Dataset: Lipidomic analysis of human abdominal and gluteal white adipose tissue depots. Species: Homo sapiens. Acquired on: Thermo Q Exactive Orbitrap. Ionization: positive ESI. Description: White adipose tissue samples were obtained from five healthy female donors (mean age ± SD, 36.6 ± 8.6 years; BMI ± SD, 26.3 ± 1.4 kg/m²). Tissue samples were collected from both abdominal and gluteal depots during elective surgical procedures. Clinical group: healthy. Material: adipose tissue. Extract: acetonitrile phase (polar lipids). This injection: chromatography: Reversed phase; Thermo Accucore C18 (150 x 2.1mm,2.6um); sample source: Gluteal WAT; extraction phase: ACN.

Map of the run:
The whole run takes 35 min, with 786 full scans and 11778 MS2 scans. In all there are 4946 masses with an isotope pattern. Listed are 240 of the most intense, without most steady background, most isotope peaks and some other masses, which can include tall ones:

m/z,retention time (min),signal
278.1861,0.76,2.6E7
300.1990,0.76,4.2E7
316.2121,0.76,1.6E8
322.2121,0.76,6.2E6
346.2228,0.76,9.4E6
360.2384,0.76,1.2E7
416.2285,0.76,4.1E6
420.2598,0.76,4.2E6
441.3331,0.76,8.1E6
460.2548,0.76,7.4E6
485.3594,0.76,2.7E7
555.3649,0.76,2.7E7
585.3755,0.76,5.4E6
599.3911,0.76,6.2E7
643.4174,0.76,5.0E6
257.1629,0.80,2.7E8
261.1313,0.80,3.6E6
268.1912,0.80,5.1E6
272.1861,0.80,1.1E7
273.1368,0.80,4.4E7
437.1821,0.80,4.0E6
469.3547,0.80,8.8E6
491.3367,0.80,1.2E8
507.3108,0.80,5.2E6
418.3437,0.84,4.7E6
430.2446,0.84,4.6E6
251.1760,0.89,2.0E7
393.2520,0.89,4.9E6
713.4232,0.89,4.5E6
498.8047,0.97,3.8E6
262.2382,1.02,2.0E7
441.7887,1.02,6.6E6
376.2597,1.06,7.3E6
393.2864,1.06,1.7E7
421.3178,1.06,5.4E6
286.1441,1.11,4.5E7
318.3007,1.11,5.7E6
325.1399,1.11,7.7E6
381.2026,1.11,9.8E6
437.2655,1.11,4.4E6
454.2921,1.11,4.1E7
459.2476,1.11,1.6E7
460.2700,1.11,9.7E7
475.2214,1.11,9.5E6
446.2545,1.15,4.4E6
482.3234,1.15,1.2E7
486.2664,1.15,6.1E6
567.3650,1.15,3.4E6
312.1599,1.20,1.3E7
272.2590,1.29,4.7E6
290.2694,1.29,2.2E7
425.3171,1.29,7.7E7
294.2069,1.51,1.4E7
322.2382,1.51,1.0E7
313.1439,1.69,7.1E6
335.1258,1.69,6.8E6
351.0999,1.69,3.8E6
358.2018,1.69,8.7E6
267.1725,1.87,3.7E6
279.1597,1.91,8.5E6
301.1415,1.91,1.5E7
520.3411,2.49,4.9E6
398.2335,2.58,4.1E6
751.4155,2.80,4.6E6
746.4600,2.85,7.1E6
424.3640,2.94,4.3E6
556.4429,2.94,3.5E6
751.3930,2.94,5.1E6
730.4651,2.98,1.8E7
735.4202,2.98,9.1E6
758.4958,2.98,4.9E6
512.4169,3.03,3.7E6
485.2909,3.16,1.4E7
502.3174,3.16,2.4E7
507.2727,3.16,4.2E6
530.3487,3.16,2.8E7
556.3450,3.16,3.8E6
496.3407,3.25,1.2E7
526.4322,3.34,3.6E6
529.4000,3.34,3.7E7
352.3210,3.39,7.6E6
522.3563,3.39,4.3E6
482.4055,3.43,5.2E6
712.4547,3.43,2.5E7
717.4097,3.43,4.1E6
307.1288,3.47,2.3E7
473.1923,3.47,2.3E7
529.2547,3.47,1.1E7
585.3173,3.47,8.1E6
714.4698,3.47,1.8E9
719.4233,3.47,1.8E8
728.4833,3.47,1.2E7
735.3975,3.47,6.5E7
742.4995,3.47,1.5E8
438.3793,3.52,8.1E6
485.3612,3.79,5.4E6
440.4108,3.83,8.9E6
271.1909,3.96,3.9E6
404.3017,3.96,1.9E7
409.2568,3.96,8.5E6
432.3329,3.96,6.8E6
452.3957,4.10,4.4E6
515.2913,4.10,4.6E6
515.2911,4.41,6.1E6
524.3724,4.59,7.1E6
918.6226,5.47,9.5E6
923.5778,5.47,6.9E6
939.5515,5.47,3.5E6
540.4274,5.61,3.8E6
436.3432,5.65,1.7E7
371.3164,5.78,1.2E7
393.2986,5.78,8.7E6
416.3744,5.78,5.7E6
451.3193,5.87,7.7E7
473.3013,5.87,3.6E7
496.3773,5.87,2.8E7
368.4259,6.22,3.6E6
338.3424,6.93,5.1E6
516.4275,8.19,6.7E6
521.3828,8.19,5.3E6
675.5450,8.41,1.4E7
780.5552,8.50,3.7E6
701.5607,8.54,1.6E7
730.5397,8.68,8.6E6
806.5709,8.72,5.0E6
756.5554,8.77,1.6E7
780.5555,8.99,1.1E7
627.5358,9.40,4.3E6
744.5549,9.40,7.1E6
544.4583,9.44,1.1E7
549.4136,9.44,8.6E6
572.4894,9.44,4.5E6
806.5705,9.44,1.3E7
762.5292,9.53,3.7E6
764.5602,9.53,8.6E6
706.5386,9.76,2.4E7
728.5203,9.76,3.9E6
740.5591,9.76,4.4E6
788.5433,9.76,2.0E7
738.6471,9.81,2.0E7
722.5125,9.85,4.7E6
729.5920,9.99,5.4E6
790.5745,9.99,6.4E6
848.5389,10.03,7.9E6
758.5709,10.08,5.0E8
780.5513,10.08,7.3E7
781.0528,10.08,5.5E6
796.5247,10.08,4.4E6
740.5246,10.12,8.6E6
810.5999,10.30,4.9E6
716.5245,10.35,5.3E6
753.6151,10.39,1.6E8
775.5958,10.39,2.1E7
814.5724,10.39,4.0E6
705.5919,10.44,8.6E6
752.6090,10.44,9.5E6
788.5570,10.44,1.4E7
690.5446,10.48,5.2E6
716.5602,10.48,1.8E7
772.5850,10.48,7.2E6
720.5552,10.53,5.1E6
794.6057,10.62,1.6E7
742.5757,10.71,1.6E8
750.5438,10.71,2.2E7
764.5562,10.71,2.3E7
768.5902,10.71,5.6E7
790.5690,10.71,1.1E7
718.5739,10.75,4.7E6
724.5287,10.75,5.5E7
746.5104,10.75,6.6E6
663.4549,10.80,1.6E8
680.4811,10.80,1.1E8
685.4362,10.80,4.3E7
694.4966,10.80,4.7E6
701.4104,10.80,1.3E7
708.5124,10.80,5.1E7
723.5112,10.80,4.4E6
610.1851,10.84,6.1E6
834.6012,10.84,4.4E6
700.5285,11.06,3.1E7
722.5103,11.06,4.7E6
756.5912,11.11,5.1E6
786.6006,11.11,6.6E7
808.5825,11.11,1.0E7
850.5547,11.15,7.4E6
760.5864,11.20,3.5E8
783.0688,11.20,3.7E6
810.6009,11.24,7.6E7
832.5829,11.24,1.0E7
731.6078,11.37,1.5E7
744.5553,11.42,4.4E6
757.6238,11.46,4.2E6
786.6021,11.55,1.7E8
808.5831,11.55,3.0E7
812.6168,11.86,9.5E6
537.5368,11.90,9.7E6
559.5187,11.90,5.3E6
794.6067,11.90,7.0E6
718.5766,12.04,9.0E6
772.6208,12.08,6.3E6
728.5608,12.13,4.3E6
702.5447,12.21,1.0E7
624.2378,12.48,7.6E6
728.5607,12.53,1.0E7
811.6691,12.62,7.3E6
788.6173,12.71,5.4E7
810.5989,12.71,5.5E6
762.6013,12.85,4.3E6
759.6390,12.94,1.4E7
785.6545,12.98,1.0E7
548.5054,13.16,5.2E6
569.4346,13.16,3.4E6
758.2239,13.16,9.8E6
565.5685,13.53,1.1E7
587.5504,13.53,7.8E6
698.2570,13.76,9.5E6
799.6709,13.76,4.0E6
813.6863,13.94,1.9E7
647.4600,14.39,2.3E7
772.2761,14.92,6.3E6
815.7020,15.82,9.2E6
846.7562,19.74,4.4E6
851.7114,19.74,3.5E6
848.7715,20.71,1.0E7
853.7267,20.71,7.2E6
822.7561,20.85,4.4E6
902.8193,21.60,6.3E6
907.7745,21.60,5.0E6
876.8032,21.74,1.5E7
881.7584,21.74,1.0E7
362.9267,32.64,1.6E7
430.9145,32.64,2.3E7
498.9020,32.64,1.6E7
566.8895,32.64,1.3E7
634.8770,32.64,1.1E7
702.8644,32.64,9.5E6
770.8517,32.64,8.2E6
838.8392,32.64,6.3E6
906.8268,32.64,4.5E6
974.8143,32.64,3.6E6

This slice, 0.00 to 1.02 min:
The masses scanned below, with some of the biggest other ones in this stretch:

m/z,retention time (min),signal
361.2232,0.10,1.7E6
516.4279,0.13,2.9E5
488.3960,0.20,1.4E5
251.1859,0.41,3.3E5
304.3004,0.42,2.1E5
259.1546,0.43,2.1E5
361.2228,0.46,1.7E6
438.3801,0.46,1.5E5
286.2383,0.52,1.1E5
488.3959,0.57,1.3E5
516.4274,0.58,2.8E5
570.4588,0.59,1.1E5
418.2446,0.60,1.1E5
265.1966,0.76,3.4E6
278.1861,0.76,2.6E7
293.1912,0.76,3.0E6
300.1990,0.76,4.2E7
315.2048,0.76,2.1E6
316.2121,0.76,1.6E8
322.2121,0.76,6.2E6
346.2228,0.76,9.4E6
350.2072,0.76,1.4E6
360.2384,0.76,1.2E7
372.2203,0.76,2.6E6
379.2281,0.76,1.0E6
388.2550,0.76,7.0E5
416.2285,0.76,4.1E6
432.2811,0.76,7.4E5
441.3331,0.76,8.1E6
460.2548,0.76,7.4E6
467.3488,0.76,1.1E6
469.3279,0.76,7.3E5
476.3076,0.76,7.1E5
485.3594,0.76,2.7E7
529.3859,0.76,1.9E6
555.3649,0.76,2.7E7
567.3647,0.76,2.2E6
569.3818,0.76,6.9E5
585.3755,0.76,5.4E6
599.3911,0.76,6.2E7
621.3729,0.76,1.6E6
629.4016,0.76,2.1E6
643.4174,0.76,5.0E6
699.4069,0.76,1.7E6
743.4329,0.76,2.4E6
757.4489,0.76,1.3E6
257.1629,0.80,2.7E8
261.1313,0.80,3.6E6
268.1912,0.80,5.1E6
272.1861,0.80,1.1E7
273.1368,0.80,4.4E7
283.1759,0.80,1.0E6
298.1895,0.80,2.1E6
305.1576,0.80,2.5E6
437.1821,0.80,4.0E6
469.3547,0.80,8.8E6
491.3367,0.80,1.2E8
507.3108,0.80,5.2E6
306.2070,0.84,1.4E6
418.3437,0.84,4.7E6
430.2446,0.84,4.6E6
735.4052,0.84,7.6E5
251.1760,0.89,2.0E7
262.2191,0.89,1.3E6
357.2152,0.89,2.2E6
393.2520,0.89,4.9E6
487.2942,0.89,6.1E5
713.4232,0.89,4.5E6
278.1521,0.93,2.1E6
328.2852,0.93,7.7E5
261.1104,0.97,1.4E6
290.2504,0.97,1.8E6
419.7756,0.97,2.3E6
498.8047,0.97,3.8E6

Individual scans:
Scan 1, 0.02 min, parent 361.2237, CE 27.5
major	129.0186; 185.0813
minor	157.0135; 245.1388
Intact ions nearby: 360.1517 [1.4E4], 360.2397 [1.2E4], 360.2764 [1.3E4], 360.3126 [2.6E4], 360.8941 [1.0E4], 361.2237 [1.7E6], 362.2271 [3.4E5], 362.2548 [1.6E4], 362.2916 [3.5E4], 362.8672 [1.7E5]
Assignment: C18H32O7, seen as [M+H]+. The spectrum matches Tributyl citrate, CCCCOC(=O)CC(O)(CC(=O)OCCCC)C(=O)OCCCC (MSI level 2). Regioisomers cannot be ruled out by MS2. Class: Organic acids and derivatives > Carboxylic acids and derivatives.
Peak assignments: m/z 185.0813 C9H13O4+ | m/z 157.0135 C6H5O5+ | m/z 129.0186 C5H5O4+

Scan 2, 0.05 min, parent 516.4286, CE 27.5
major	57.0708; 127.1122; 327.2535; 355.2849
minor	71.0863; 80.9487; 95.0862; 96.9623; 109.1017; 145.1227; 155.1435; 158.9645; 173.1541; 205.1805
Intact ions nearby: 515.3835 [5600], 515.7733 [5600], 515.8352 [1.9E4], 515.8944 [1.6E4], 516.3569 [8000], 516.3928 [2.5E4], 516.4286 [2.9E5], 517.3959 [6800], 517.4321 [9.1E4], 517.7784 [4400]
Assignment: Likely formula C29H54O6 ([M+NH4]+, ion C29H58NO6+). (p = 0.99). Class: Glycerolipids.
Peak assignments: m/z 355.2849 C21H39O4+ | m/z 327.2535 C19H35O4+ | m/z 205.1805 C11H25O3+ | m/z 173.1541 C10H21O2+ | m/z 155.1435 C10H19O+ | m/z 145.1227 C8H17O2+ | m/z 127.1122 C8H15O+ | m/z 109.1017 C8H13+ | m/z 95.0862 C7H11+ | m/z 71.0863 C5H11+ | m/z 57.0708 C4H9+

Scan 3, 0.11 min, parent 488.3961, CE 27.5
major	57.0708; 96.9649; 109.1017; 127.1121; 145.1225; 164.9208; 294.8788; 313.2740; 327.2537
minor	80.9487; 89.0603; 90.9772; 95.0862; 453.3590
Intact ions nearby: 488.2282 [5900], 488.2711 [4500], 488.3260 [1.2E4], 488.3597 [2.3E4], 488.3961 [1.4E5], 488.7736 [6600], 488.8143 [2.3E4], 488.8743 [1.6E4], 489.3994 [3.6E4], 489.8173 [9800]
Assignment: Tentative composition C27H54NO6+.
Peak assignments: m/z 453.3590 C27H49O5+ (H2O + NH3 lost) | m/z 327.2537 C19H35O4+ | m/z 313.2740 C19H37O3+ | m/z 145.1225 C8H17O2+ | m/z 127.1121 C8H15O+ | m/z 109.1017 C8H13+ | m/z 95.0862 C7H11+ | m/z 57.0708 C4H9+

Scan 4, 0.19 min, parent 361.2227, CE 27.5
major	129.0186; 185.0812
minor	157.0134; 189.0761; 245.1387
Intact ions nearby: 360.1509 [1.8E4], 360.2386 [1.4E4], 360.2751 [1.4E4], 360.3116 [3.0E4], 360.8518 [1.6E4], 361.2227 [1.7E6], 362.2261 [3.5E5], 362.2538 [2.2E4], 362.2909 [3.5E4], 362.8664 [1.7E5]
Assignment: Neutral formula C18H32O7 ([M+H]+); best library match Tributyl citrate, SMILES CCCCOC(=O)CC(O)(CC(=O)OCCCC)C(=O)OCCCC. (Carboxylic acids and derivatives).
Peak assignments: m/z 185.0812 C9H13O4+ | m/z 157.0134 C6H5O5+ | m/z 129.0186 C5H5O4+

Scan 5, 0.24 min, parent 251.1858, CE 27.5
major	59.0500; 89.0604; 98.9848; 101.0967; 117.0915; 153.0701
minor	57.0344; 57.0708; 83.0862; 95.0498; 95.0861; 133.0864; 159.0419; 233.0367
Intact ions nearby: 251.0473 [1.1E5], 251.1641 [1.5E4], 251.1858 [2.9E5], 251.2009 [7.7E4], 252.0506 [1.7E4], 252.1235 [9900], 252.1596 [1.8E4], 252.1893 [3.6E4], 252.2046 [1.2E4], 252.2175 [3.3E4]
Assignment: Likely formula C12H26O5 ([M+H]+, ion C12H27O5+). (p = 0.98).
Peak assignments: m/z 133.0864 C6H13O3+ | m/z 117.0915 C6H13O2+ | m/z 101.0967 C6H13O+ | m/z 95.0861 C7H11+ | m/z 95.0498 C6H7O+ | m/z 89.0604 C4H9O2+ | m/z 83.0862 C6H11+ | m/z 59.0500 C3H7O+ | m/z 57.0708 C4H9+ | m/z 57.0344 C3H5O+

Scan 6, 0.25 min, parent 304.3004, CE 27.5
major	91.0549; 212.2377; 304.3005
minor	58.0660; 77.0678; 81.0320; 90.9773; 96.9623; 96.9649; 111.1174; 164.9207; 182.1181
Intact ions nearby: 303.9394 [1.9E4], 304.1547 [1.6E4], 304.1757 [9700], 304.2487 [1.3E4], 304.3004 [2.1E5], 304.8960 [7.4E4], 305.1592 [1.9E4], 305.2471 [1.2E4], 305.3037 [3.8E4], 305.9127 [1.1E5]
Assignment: [M]+ of C21H38N: Benzododecinium, CCCCCCCCCCCC[N+](C)(C)Cc1ccccc1, or an isomer much like it. (p = 0.98). Class: Benzene and substituted derivatives.
Peak assignments: m/z 304.3005 C21H38N+ precursor | m/z 212.2377 C14H30N+ (C7H8 lost) | m/z 111.1174 C8H15+ | m/z 91.0549 C7H7+ | m/z 58.0660 C3H8N+

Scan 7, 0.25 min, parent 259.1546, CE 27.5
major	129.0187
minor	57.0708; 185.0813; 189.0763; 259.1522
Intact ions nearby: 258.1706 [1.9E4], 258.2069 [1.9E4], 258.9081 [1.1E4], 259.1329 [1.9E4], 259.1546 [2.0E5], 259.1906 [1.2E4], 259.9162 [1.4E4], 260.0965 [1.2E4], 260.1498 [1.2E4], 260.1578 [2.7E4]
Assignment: Likely formula C13H22O5 ([M+H]+, ion C13H23O5+). (p = 0.97). Class: Keto acids and derivatives.
Structure candidates for C13H22O5 [M+H]+, most likely first: bis(2-methylpropyl) 3-oxopentanedioate, CC(C)COC(=O)CC(=O)CC(=O)OCC(C)C 7% | dibutyl 3-oxopentanedioate, CCCCOC(=O)CC(=O)CC(=O)OCCCC 7% | dibutyl 2-acetylpropanedioate, CCCCOC(=O)C(C(C)=O)C(=O)OCCCC 6% | bis(2-methylpropyl) 2-acetylpropanedioate, CC(=O)C(C(=O)OCC(C)C)C(=O)OCC(C)C 5% | other 75%
Peak assignments: m/z 259.1522 C13H23O5+ precursor | m/z 189.0763 C8H13O5+ (C5H10 lost) | m/z 185.0813 C9H13O4+ (C4H10O lost) | m/z 129.0187 C5H5O4+ | m/z 57.0708 C4H9+

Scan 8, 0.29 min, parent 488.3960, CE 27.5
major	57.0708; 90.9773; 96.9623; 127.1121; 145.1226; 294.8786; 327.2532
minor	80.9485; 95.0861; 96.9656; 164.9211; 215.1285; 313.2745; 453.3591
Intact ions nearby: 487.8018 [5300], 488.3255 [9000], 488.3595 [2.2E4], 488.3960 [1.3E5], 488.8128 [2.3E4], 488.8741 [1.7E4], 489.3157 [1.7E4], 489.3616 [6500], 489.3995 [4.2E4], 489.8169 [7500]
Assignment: Tentative composition C27H54NO6+.
Peak assignments: m/z 453.3591 C27H49O5+ (H2O + NH3 lost) | m/z 327.2532 C19H35O4+ | m/z 313.2745 C19H37O3+ | m/z 215.1285 C11H19O4+ | m/z 145.1226 C8H17O2+ | m/z 127.1121 C8H15O+ | m/z 95.0861 C7H11+ | m/z 57.0708 C4H9+

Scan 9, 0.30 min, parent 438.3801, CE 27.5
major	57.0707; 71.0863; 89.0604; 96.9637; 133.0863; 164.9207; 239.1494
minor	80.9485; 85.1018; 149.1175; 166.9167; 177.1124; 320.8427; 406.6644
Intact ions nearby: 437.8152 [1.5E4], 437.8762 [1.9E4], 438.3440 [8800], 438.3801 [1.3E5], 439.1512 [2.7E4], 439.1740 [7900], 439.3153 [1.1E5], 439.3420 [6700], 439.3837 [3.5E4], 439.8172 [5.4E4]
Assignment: Likely formula C23H48O6 ([M+NH4]+, ion C23H52NO6+). (p = 0.92). Class: Organooxygen compounds.
Peak assignments: m/z 239.1494 C10H23O6+ | m/z 149.1175 C7H17O3+ | m/z 85.1018 C6H13+ | m/z 71.0863 C5H11+ | m/z 57.0707 C4H9+

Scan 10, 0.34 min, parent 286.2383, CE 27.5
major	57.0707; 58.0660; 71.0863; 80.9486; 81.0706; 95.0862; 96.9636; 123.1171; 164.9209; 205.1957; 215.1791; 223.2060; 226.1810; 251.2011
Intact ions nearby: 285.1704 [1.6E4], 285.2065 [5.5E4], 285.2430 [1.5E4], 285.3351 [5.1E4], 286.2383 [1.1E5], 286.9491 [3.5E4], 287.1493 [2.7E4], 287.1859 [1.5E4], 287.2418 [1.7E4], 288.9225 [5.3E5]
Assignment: Composition C16H32NO3+; not identified further. (p = 0.98).
Peak assignments: m/z 251.2011 C16H27O2+ (H2O + NH3 lost) | m/z 226.1810 C13H24NO2+ (C3H8O lost) | m/z 223.2060 C15H27O+ (CH5NO2 lost) | m/z 215.1791 C16H23+ | m/z 205.1957 C15H25+ | m/z 123.1171 C9H15+ | m/z 95.0862 C7H11+ | m/z 81.0706 C6H9+ | m/z 71.0863 C5H11+ | m/z 57.0707 C4H9+

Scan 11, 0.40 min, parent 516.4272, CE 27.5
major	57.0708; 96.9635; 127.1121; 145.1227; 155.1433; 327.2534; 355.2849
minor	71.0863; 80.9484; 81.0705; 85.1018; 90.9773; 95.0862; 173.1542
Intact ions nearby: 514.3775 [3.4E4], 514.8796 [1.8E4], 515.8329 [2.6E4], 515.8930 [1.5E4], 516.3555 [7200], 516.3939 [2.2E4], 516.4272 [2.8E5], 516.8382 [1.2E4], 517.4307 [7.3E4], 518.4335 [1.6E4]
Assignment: Likely formula C29H54O6 ([M+NH4]+, ion C29H58NO6+). (p = 0.98). Class: Glycerolipids.
Peak assignments: m/z 355.2849 C21H39O4+ | m/z 327.2534 C19H35O4+ | m/z 173.1542 C10H21O2+ | m/z 155.1433 C10H19O+ | m/z 145.1227 C8H17O2+ | m/z 127.1121 C8H15O+ | m/z 95.0862 C7H11+ | m/z 85.1018 C6H13+ | m/z 81.0705 C6H9+ | m/z 71.0863 C5H11+ | m/z 57.0708 C4H9+

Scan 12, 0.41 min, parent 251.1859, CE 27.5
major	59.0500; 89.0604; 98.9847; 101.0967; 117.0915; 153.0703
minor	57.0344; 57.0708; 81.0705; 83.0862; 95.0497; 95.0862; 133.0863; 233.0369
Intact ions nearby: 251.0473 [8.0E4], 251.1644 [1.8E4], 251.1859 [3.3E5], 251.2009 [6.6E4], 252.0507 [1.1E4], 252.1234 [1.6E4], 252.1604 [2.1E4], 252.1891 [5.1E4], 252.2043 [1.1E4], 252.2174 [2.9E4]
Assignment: Likely formula C12H26O5 ([M+H]+, ion C12H27O5+). (p = 0.97).
Peak assignments: m/z 133.0863 C6H13O3+ | m/z 117.0915 C6H13O2+ | m/z 101.0967 C6H13O+ | m/z 95.0862 C7H11+ | m/z 95.0497 C6H7O+ | m/z 89.0604 C4H9O2+ | m/z 83.0862 C6H11+ | m/z 81.0705 C6H9+ | m/z 59.0500 C3H7O+ | m/z 57.0708 C4H9+ | m/z 57.0344 C3H5O+

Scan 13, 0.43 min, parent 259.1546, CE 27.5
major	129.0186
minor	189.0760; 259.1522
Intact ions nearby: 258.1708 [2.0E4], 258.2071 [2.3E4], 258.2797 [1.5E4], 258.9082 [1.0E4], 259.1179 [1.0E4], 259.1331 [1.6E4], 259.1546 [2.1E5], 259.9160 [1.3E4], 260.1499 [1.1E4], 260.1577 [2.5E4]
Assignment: Likely formula C13H22O5 ([M+H]+, ion C13H23O5+). (p = 0.97). Class: Keto acids and derivatives.
Structure candidates for C13H22O5 [M+H]+, most likely first: bis(2-methylpropyl) 3-oxopentanedioate, CC(C)COC(=O)CC(=O)CC(=O)OCC(C)C 7% | dibutyl 3-oxopentanedioate, CCCCOC(=O)CC(=O)CC(=O)OCCCC 7% | dibutyl 2-acetylpropanedioate, CCCCOC(=O)C(C(C)=O)C(=O)OCCCC 6% | bis(2-methylpropyl) 2-acetylpropanedioate, CC(=O)C(C(=O)OCC(C)C)C(=O)OCC(C)C 5% | other 75%
Peak assignments: m/z 259.1522 C13H23O5+ precursor | m/z 189.0760 C8H13O5+ (C5H10 lost) | m/z 129.0186 C5H5O4+

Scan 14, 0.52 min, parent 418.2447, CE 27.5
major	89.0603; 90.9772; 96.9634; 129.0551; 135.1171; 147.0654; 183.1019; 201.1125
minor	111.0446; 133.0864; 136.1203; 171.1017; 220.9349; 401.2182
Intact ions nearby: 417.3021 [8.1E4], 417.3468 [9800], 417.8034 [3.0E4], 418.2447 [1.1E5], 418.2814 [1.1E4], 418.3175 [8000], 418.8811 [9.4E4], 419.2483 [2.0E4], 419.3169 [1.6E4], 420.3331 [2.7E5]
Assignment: Composition C20H36NO8+; not identified further. (p = 0.99).
Peak assignments: m/z 401.2182 C20H33O8+ (NH3 lost) | m/z 201.1125 C10H17O4+ | m/z 183.1019 C10H15O3+ | m/z 171.1017 C9H15O3+ | m/z 147.0654 C6H11O4+ | m/z 135.1171 C10H15+ | m/z 133.0864 C6H13O3+ | m/z 129.0551 C6H9O3+ | m/z 111.0446 C6H7O2+ | m/z 89.0603 C4H9O2+

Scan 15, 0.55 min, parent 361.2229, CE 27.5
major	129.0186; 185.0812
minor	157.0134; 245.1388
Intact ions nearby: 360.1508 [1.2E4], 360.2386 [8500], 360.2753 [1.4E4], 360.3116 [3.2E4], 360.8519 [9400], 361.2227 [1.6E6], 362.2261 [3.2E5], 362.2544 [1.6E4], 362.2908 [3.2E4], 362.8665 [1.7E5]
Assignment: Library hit: Tributyl citrate; C18H32O7; [M+H]+; C(CCC)OC(=O)C(O)(CC(=O)OCCCC)CC(=O)OCCCC. Class: Organic acids and derivatives > Carboxylic acids and derivatives.
Peak assignments: m/z 185.0812 C9H13O4+ | m/z 157.0134 C6H5O5+ | m/z 129.0186 C5H5O4+

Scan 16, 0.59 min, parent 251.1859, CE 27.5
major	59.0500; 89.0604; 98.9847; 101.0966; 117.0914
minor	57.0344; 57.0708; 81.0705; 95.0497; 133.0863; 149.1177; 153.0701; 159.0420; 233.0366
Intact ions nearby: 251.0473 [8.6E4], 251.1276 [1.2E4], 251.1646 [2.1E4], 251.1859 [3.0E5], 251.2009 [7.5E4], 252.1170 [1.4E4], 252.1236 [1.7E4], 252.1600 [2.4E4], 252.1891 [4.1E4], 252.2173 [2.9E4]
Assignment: Likely formula C12H26O5 ([M+H]+, ion C12H27O5+). (p = 0.98).
Peak assignments: m/z 149.1177 C7H17O3+ | m/z 133.0863 C6H13O3+ | m/z 117.0914 C6H13O2+ | m/z 101.0966 C6H13O+ | m/z 95.0497 C6H7O+ | m/z 89.0604 C4H9O2+ | m/z 81.0705 C6H9+ | m/z 59.0500 C3H7O+ | m/z 57.0708 C4H9+ | m/z 57.0344 C3H5O+

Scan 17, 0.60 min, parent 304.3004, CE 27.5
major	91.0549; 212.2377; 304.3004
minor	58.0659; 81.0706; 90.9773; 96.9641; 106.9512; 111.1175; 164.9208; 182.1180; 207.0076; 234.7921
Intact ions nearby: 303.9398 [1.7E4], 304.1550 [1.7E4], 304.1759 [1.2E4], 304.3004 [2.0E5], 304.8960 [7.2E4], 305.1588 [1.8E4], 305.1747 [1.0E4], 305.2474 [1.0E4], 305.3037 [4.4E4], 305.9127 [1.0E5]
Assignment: [M]+ of C21H38N: Benzododecinium, CCCCCCCCCCCC[N+](C)(C)Cc1ccccc1, or an isomer much like it. (p = 0.97). Class: Benzene and substituted derivatives.
Peak assignments: m/z 304.3004 C21H38N+ precursor | m/z 212.2377 C14H30N+ (C7H8 lost) | m/z 111.1175 C8H15+ | m/z 91.0549 C7H7+ | m/z 81.0706 C6H9+ | m/z 58.0659 C3H8N+

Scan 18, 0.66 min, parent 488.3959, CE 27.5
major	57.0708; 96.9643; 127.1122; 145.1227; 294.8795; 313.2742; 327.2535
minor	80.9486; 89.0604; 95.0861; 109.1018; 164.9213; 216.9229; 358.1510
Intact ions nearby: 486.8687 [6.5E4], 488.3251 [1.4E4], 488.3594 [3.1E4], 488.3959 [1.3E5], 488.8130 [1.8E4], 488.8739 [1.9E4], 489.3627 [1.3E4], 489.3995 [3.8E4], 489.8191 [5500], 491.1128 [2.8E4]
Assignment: Tentative composition C27H54NO6+.
Peak assignments: m/z 327.2535 C19H35O4+ | m/z 313.2742 C19H37O3+ | m/z 145.1227 C8H17O2+ | m/z 127.1122 C8H15O+ | m/z 109.1018 C8H13+ | m/z 95.0861 C7H11+ | m/z 57.0708 C4H9+

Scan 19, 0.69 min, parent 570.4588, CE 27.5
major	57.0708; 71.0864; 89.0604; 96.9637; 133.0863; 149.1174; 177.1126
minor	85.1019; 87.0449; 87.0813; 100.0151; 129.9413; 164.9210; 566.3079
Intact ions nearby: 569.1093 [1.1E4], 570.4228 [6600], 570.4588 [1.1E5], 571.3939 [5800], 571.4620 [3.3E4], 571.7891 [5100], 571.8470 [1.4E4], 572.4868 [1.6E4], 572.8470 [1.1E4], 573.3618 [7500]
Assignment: Likely formula C29H60O9 ([M+NH4]+, ion C29H64NO9+). (p = 0.92). Class: Organooxygen compounds.
Structure candidates for C29H60O9 [M+NH4]+, most likely first: CCCCCCCCCCCCCOCCOCCOCCOCCOCCOCCOCCOCCO 13% | CCCCCCCCCCCC(C)OCCOCCOCCOCCOCCOCCOCCOCCO 10% | CCCCCCCCCCOCCOCCOCCOCCOCCOCCOCCOCCOC(C)C 5% | CC(C)CCCCCCCCCCOCCOCCOCCOCCOCCOCCOCCOCCO 3% | other 69%
Peak assignments: m/z 177.1126 C8H17O4+ | m/z 149.1174 C7H17O3+ | m/z 133.0863 C6H13O3+ | m/z 89.0604 C4H9O2+ | m/z 87.0813 C5H11O+ | m/z 87.0449 C4H7O2+ | m/z 85.1019 C6H13+ | m/z 71.0864 C5H11+ | m/z 57.0708 C4H9+

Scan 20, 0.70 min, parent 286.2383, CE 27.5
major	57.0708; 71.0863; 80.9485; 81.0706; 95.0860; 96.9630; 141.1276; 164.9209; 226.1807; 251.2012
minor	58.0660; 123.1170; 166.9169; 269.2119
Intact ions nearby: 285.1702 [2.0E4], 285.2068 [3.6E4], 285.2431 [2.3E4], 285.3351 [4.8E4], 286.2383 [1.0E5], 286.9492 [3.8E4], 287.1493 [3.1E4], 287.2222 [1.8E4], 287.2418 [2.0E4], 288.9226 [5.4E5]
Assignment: Composition C16H32NO3+; not identified further. (p = 0.99).
Peak assignments: m/z 269.2119 C16H29O3+ (NH3 lost) | m/z 251.2012 C16H27O2+ (H2O + NH3 lost) | m/z 226.1807 C13H24NO2+ (C3H8O lost) | m/z 141.1276 C9H17O+ | m/z 123.1170 C9H15+ | m/z 95.0860 C7H11+ | m/z 81.0706 C6H9+ | m/z 71.0863 C5H11+ | m/z 57.0708 C4H9+

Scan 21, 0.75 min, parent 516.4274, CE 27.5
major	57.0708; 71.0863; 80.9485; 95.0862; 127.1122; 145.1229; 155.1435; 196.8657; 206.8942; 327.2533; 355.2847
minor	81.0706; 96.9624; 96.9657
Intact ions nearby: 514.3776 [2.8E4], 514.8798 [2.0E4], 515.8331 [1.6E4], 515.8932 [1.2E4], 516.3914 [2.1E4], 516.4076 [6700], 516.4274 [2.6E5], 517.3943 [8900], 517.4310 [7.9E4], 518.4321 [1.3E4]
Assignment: Likely formula C29H54O6 ([M+NH4]+, ion C29H58NO6+). (p = 0.96). Class: Glycerolipids.
Peak assignments: m/z 355.2847 C21H39O4+ | m/z 327.2533 C19H35O4+ | m/z 155.1435 C10H19O+ | m/z 145.1229 C8H17O2+ | m/z 127.1122 C8H15O+ | m/z 95.0862 C7H11+ | m/z 81.0706 C6H9+ | m/z 71.0863 C5H11+ | m/z 57.0708 C4H9+

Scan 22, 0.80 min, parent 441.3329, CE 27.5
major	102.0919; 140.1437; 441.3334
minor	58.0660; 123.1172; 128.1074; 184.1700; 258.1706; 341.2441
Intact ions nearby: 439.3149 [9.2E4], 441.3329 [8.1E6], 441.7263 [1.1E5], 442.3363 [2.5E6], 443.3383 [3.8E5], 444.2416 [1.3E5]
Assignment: Likely formula C24H44N2O5 ([M+H]+, ion C24H45N2O5+). (p = 0.99). Class: Piperidines.
Structure candidates for C24H44N2O5 [M+H]+, most likely first: CC1(C)CC(OC(=O)CCC(=O)OC2CC(C)(C)N(CCO)C(C)(C)C2)CC(C)(C)N1 (in silico) 12% | other 88%
Peak assignments: m/z 441.3334 C24H45N2O5+ precursor | m/z 341.2441 C18H33N2O4+ | m/z 258.1706 C13H24NO4+ | m/z 184.1700 C11H22NO+ | m/z 140.1437 C9H18N+ | m/z 128.1074 C7H14NO+ | m/z 123.1172 C9H15+ | m/z 102.0919 C5H12NO+ | m/z 58.0660 C3H8N+

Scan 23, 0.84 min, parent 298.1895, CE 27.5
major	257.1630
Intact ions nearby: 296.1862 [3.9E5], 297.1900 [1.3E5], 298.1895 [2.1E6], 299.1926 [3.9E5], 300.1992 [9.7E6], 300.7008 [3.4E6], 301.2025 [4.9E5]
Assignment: Candidate ion formulas, none certain: C16H25N3NaO+ 0.12. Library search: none.

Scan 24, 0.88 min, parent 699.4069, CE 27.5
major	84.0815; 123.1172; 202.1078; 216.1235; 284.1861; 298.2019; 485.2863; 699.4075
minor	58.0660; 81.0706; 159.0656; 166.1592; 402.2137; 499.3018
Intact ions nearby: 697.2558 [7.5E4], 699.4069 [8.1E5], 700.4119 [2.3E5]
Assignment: By mass alone: 166.1592 C11H20N+, 159.0656 C7H11O4+, 123.1172 C9H15+, 84.0815 C5H10N+, 81.0706 C6H9+. Commonly read as 84.0815 (lysine or pipecolate immonium), though other structures fit. Candidate ion formulas, none certain: C35H59N2O12+ 0.11. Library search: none.

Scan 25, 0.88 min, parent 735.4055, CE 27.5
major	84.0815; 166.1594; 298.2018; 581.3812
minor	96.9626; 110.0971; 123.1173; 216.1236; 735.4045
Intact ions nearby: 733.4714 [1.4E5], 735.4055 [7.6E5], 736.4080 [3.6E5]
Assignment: By mass alone: 166.1594 C11H20N+, 123.1173 C9H15+, 84.0815 C5H10N+. Commonly read as 84.0815 (lysine or pipecolate immonium), though other structures fit. Candidate ion formulas, none certain: C36H60N2NaO12+ 0.12. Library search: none.

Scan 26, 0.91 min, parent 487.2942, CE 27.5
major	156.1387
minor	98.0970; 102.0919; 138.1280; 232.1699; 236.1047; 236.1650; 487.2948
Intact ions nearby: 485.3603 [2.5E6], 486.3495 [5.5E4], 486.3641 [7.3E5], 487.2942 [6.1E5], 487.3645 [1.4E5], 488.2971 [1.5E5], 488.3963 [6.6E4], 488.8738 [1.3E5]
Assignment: By mass alone: 156.1387 C9H18NO+, 138.1280 C9H16N+, 102.0919 C5H12NO+, 98.0970 C6H12N+. Candidate ion formulas, none certain: C24H44N2O6P+ 0.44. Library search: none.

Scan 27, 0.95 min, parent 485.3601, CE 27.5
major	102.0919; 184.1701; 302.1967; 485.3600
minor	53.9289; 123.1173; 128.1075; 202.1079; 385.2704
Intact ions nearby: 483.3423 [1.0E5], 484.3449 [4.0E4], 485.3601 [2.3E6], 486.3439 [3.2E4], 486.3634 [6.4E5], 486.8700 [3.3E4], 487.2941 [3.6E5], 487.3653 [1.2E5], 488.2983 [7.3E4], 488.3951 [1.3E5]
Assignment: Likely formula C26H48N2O6 ([M+H]+, ion C26H49N2O6+). (p = 0.99). Class: Piperidines.
Structure candidates for C26H48N2O6 [M+H]+, most likely first: CC1(C)CC(OC(=O)CCC(=O)OC2CC(C)(C)N(CCO)C(C)(C)C2)CC(C)(C)N1CCO 49% | CCON1C(C)(C)CC(OC(=O)CCC(=O)OC2CC(C)(C)N(OCC)C(C)(C)C2)CC1(C)C 5% | other 46%
Peak assignments: m/z 485.3600 C26H49N2O6+ precursor | m/z 385.2704 C20H37N2O5+ | m/z 302.1967 C15H28NO5+ | m/z 202.1079 C9H16NO4+ | m/z 184.1701 C11H22NO+ | m/z 128.1075 C7H14NO+ | m/z 123.1173 C9H15+ | m/z 102.0919 C5H12NO+

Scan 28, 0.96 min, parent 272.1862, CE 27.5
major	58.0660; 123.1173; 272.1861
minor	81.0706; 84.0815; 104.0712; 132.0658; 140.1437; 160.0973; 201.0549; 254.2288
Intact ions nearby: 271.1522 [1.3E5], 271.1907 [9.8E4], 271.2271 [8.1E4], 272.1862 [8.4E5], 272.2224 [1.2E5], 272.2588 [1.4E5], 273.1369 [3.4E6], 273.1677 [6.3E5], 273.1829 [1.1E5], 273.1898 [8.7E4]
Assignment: Likely formula C14H25NO4 ([M+H]+, ion C14H26NO4+). (p = 0.93). Class: Fatty Acyls.
Structure candidates for C14H25NO4 [M+H]+, most likely first: COC(=O)CCC(=O)OC1CC(C)(C)NC(C)(C)C1 25% | CC1(C)CC(OC(=O)CCCC(=O)O)CC(C)(C)N1 23% | CC(CC(=O)OC1CC(C)(C)NC(C)(C)C1)C(=O)O 4% | other 48%
Peak assignments: m/z 272.1861 C14H26NO4+ precursor | m/z 160.0973 C7H14NO3+ | m/z 140.1437 C9H18N+ | m/z 132.0658 C5H10NO3+ | m/z 123.1173 C9H15+ | m/z 104.0712 C4H10NO2+ | m/z 84.0815 C5H10N+ | m/z 81.0706 C6H9+ | m/z 58.0660 C3H8N+

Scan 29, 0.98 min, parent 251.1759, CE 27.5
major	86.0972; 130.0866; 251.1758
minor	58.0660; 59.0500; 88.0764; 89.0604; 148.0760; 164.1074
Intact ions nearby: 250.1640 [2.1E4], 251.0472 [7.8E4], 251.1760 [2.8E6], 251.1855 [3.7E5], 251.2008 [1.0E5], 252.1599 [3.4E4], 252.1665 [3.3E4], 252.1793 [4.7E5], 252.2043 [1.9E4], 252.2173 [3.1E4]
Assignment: [M+H]+, C14H22N2O2, c1(C)cccc(C)c1NC(=O)C[N+]([O-])(CC)CC, Lidocaine-N-Oxide [level 2]. Belongs to Organic acids and derivatives / Carboxylic acids and derivatives.
Peak assignments: m/z 251.1758 C14H23N2O2+ precursor | m/z 164.1074 C10H14NO+ (C4H9NO lost) | m/z 148.0760 C9H10NO+ | m/z 130.0866 C6H12NO2+ | m/z 88.0764 C4H10NO+ | m/z 86.0972 C5H12N+ | m/z 58.0660 C3H8N+

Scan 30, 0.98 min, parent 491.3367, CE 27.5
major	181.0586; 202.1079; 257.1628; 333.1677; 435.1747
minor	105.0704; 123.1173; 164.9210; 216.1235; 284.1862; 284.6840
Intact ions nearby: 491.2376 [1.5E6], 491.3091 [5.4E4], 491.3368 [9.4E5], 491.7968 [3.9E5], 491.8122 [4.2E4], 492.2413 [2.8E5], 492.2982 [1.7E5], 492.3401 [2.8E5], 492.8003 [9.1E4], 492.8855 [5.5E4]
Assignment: Composition C28H44N4NaO2+; not identified further. Another ion of the same compound would help confirm this. (p = 0.91).
Peak assignments: m/z 257.1628 C14H22N2NaO+ | m/z 216.1235 C11H17N2NaO+• | m/z 202.1079 C10H15N2NaO+• | m/z 123.1173 C9H15+ | m/z 105.0704 C8H9+

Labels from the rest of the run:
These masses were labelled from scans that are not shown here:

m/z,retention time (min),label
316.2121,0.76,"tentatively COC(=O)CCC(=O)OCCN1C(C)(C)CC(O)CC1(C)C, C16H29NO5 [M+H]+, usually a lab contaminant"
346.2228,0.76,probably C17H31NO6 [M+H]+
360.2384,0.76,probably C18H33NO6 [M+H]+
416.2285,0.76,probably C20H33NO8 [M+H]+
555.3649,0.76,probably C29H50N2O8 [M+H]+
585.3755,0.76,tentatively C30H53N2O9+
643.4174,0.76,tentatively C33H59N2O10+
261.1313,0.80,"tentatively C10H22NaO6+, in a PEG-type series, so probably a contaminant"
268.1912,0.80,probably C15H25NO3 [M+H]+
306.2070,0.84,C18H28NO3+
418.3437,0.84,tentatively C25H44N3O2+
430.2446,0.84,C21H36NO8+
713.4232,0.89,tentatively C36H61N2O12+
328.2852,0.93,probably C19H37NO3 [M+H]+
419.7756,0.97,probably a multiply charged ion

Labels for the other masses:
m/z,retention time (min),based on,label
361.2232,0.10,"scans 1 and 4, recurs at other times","putatively Tributyl citrate, C18H32O7 [M+H]+, usually a lab contaminant (perhaps background, or a peak's tail)"
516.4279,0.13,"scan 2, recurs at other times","probably C29H54O6 [M+NH4]+ (perhaps background, or a peak's tail)"
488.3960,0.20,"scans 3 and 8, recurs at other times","tentatively C27H54NO6+ (perhaps background, or a peak's tail)"
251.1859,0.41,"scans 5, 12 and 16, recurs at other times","probably C12H26O5 [M+H]+ (perhaps background, or a peak's tail)"
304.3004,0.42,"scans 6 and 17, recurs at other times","Benzododecinium or an isomer, C21H38N [M]+, usually a lab contaminant (perhaps background, or a peak's tail)"
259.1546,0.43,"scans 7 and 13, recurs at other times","probably C13H22O5 [M+H]+ (perhaps background, or a peak's tail)"
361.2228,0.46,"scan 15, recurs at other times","putatively Tributyl citrate, C18H32O7 [M+H]+, usually a lab contaminant (perhaps background, or a peak's tail)"
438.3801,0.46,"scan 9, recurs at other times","probably C23H48O6 [M+NH4]+ (perhaps background, or a peak's tail)"
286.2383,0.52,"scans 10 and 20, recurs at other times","C16H32NO3+ (perhaps background, or a peak's tail)"
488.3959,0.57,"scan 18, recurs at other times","tentatively C27H54NO6+ (perhaps background, or a peak's tail)"
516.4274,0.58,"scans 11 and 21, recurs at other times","probably C29H54O6 [M+NH4]+ (perhaps background, or a peak's tail)"
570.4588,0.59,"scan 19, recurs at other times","probably C29H60O9 [M+NH4]+ (perhaps background, or a peak's tail)"
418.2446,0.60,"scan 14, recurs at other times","C20H36NO8+ (perhaps background, or a peak's tail)"
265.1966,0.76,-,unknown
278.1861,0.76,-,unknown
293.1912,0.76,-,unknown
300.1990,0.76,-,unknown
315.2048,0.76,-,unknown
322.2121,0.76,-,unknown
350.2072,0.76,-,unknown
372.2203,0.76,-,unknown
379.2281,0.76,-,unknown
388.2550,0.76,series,"probably an ethoxylated polymer, in a series 44.026 Da apart in neutral mass"
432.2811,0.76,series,"probably an ethoxylated polymer, in a series 44.026 Da apart in neutral mass"
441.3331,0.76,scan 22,probably C24H44N2O5 [M+H]+
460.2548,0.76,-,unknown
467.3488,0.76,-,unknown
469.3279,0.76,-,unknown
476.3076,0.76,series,"probably an ethoxylated polymer, in a series 44.026 Da apart in neutral mass"
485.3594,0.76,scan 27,probably C26H48N2O6 [M+H]+
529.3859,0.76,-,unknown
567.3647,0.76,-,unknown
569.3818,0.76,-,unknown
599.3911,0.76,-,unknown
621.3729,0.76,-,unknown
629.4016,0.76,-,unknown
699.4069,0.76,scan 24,unknown
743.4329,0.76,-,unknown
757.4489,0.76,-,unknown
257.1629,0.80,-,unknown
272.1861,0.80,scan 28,probably C14H25NO4 [M+H]+
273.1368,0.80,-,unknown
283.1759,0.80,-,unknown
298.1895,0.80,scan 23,unknown
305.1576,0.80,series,"probably an ethoxylated polymer, in a series 44.026 Da apart in neutral mass"
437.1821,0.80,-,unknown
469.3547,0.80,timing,probably [M+H]+ of the molecule that gives 491.3367 (C28H44N4O2)
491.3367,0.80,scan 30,"probably C28H44N4NaO2+, which with 469.3547 and 507.3108 fits [M+Na]+ of C28H44N4O2"
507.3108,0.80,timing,probably [M+K]+ of the molecule that gives 491.3367 (C28H44N4O2)
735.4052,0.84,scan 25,unknown
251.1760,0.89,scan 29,"putatively Lidocaine-N-Oxide, C14H22N2O2 [M+H]+"
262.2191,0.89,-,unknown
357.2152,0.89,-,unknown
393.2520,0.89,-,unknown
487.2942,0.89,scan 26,unknown
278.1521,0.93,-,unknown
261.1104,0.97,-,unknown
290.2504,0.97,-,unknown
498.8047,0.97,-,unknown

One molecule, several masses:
- At 0.80 min, 3 masses probably come from one molecule, C28H44N4O2: 491.3367 [M+Na]+, 469.3547 [M+H]+ and 507.3108 [M+K]+.